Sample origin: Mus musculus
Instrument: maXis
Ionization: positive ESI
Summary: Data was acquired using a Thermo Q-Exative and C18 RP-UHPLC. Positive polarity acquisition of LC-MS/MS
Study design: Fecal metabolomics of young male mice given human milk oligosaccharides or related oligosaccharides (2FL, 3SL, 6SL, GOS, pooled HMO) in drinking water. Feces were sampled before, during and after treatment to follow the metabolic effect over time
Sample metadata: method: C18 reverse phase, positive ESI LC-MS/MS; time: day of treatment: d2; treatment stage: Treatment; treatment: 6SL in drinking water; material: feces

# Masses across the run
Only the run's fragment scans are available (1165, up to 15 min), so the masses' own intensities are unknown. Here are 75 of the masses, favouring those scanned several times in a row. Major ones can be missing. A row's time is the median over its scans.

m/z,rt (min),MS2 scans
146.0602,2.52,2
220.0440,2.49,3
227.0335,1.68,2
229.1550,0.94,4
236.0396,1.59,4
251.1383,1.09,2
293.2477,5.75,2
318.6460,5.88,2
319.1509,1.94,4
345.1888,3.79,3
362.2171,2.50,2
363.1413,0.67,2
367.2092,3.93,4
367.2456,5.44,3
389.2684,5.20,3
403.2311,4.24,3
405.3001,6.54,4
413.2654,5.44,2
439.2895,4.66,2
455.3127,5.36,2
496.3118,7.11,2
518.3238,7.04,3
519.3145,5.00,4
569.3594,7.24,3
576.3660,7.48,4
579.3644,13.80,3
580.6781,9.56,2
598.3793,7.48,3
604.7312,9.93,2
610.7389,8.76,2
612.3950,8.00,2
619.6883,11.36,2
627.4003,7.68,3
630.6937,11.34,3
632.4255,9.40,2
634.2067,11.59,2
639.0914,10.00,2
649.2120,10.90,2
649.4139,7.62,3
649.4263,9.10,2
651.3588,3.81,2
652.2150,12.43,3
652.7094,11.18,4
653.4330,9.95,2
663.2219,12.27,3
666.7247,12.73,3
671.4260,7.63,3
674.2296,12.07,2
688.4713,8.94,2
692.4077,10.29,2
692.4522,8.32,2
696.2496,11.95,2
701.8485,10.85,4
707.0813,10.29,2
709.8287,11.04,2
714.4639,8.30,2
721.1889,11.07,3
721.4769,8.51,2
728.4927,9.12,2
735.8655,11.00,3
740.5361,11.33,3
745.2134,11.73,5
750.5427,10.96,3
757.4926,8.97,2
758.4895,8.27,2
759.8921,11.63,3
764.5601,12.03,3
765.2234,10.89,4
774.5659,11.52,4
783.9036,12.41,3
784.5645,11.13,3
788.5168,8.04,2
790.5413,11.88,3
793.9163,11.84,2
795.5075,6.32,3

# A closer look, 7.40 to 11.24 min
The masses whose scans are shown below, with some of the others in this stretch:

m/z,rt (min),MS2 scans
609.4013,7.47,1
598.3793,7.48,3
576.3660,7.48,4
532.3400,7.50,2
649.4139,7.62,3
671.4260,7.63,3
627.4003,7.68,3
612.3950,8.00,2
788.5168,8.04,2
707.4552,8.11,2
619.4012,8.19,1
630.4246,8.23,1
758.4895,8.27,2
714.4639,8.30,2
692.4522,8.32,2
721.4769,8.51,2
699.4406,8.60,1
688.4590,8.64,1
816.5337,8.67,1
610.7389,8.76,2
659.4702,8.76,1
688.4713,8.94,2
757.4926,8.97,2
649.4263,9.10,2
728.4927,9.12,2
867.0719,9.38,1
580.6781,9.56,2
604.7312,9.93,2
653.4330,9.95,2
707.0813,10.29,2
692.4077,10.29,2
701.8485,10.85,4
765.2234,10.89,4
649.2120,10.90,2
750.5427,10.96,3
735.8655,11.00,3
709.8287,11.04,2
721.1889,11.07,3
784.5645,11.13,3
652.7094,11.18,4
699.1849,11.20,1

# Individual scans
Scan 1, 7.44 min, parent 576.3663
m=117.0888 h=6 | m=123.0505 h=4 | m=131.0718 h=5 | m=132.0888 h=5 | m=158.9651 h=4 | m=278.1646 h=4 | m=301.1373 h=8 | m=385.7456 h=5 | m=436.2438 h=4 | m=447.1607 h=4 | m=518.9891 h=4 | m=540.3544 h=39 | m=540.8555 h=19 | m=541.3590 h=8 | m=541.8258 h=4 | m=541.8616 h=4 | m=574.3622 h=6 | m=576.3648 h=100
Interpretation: Best ion formula, uncertain: C29H55NO8P+.

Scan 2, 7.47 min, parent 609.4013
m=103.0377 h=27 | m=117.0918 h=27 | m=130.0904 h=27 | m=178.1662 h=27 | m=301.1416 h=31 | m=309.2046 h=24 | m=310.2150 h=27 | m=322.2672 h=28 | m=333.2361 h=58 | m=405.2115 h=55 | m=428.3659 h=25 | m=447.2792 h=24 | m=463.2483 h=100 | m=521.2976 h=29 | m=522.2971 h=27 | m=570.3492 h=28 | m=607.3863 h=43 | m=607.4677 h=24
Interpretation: By mass alone: 117.0918 C6H13O2+, 103.0377 C4H7O3+.

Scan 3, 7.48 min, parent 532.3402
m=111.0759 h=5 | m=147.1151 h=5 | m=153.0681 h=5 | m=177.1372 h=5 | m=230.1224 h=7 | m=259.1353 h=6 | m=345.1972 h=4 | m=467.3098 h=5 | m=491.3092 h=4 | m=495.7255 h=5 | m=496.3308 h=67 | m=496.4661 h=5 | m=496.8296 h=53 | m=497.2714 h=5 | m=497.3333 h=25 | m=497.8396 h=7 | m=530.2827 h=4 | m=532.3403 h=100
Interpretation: Best ion formula, uncertain: C27H51NO7P+.

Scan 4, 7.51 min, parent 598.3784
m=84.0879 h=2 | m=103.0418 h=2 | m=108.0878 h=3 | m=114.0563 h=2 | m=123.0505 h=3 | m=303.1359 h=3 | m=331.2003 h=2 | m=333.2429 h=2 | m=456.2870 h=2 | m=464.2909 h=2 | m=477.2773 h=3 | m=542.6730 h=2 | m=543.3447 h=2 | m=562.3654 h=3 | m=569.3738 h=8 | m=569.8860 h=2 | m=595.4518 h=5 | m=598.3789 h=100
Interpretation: Unassigned.

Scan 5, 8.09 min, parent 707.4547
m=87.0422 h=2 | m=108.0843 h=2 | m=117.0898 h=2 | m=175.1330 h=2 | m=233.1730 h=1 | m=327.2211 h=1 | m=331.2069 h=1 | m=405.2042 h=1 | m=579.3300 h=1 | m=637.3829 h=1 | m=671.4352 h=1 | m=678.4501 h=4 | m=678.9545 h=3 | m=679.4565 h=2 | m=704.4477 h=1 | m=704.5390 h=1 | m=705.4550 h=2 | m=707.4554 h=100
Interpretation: Mass differences fit CO to 679.4565, 2 H2O to 671.4352.

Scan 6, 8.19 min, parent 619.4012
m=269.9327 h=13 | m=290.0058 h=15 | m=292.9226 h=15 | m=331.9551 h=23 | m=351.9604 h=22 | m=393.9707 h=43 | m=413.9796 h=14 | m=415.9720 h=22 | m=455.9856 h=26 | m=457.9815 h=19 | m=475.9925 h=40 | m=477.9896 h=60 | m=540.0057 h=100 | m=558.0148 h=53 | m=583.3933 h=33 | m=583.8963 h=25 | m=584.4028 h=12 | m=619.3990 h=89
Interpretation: Not annotated.

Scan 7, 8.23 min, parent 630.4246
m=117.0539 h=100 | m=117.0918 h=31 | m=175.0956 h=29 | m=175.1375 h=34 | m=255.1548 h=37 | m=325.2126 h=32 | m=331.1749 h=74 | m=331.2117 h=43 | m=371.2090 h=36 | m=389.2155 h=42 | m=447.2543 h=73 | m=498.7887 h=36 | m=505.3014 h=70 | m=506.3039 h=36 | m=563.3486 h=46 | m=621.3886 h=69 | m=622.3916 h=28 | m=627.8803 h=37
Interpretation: By mass alone: 117.0918 C6H13O2+, 117.0539 C5H9O3+.

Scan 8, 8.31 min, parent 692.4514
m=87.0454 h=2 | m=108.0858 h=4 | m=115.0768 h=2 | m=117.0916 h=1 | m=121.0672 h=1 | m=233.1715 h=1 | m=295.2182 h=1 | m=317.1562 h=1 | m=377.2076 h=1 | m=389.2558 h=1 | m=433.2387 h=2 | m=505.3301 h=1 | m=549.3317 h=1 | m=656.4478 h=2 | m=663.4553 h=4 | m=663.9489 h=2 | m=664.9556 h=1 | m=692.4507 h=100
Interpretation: By mass alone: 117.0916 C6H13O2+.

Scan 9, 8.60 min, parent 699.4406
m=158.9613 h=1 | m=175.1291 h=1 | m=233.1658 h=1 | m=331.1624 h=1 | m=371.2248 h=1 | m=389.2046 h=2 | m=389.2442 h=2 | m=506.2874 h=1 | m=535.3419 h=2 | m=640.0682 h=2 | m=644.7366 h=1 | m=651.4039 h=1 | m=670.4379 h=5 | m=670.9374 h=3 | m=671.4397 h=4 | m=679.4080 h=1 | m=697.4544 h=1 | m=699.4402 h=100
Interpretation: No annotation.

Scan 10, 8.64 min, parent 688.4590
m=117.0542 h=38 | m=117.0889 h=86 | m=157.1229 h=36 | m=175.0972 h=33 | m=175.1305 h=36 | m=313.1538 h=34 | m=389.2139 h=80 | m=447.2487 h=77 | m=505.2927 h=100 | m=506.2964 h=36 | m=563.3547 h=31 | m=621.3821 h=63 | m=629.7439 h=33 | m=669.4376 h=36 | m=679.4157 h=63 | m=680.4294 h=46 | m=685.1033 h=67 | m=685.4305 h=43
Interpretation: By mass alone: 157.1229 C9H17O2+, 117.0542 C5H9O3+.

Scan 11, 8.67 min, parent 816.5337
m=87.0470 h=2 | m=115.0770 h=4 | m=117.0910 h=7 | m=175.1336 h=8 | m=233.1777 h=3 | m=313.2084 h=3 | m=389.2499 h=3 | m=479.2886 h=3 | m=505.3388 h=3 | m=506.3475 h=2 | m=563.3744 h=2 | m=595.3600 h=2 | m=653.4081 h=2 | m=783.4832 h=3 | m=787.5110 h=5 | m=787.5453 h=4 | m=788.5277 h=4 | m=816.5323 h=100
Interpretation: No annotation.

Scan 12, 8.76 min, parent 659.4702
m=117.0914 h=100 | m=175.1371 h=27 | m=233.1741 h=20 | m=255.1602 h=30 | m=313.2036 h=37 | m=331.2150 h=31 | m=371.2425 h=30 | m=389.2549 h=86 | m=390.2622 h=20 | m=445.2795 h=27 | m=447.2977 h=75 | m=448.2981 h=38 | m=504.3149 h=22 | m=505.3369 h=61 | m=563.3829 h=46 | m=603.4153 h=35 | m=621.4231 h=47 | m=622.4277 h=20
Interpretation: By mass alone: 117.0914 C6H13O2+.

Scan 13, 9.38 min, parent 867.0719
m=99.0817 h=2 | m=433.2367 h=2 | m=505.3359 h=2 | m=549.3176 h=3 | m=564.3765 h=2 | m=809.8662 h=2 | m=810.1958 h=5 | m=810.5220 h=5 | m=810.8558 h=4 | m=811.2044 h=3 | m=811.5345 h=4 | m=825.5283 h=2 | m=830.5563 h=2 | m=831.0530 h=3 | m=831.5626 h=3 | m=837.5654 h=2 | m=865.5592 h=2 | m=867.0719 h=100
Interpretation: Mass differences fit 2 H2O to 831.0530.

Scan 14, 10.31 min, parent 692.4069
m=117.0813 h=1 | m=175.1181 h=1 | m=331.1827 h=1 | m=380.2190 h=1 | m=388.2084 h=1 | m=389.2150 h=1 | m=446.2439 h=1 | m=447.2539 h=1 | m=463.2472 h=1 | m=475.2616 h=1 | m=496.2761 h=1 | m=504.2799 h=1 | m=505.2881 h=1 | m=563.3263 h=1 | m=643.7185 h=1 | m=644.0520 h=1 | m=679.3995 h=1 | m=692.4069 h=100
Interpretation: Formula only (level 4): C41H50FN7O2, [M+H]+.
Peak assignments: 117.0813 C5H10FN2+ | 175.1181 C6H15N4O2+ | 388.2084 C26H27FNO+ | 389.2150 C24H26FN4+ | 504.2799 C34H35FN3+ | 563.3263 C35H40FN6+ | 679.3995 C40H50FN7O2+• | 692.4069 precursor

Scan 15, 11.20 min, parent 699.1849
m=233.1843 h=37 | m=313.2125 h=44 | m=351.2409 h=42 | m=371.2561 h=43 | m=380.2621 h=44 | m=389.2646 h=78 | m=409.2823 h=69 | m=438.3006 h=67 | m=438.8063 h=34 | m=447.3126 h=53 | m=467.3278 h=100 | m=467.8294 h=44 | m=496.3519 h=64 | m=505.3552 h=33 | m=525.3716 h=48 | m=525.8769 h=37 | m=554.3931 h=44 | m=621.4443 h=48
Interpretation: No confident match or formula.

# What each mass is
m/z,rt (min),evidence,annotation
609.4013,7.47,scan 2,unassigned
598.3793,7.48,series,"likely an ethoxylated polymer, one of a series 44.026 Da apart in neutral mass"
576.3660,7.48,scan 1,"tentatively C29H55NO8P+, in a PEG-type series, so probably a contaminant"
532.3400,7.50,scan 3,"tentatively C27H51NO7P+, in a PEG-type series, so probably a contaminant"
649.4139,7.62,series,"likely an ethoxylated polymer, one of a series 44.026 Da apart in neutral mass"
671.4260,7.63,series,"likely an ethoxylated polymer, one of a series 44.026 Da apart in neutral mass"
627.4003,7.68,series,"likely an ethoxylated polymer, one of a series 44.026 Da apart in neutral mass"
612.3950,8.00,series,"likely an ethoxylated polymer, one of a series 44.026 Da apart in neutral mass"
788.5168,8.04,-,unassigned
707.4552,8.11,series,"likely an ethoxylated polymer, one of a series 44.026 Da apart in neutral mass"
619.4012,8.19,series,"likely an ethoxylated polymer, one of a series 44.026 Da apart in neutral mass"
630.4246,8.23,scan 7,unassigned
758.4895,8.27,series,"likely an ethoxylated polymer, one of a series 44.026 Da apart in neutral mass"
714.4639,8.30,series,"likely an ethoxylated polymer, one of a series 44.026 Da apart in neutral mass"
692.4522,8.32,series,"likely an ethoxylated polymer, one of a series 44.026 Da apart in neutral mass"
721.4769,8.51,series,"likely an ethoxylated polymer, one of a series 44.026 Da apart in neutral mass"
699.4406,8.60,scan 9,unassigned
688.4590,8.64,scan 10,unassigned
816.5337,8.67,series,"likely an ethoxylated polymer, one of a series 44.026 Da apart in neutral mass"
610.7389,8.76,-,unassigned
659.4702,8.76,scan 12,unassigned
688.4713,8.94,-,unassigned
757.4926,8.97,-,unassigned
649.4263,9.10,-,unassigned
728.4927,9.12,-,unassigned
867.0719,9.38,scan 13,unassigned
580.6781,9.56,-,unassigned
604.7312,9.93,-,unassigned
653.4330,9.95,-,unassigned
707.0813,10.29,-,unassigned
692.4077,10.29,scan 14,probably C41H50FN7O2 [M+H]+
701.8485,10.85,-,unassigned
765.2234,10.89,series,"likely an ethoxylated polymer, one of a series 44.026 Da apart in neutral mass"
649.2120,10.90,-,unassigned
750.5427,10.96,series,"likely an ethoxylated polymer, one of a series 44.026 Da apart in neutral mass"
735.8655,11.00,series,"likely an ethoxylated polymer, one of a series 44.026 Da apart in neutral mass"
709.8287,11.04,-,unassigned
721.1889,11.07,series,"likely an ethoxylated polymer, one of a series 44.026 Da apart in neutral mass"
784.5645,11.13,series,"likely an ethoxylated polymer, one of a series 44.026 Da apart in neutral mass"
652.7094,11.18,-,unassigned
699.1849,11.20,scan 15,unassigned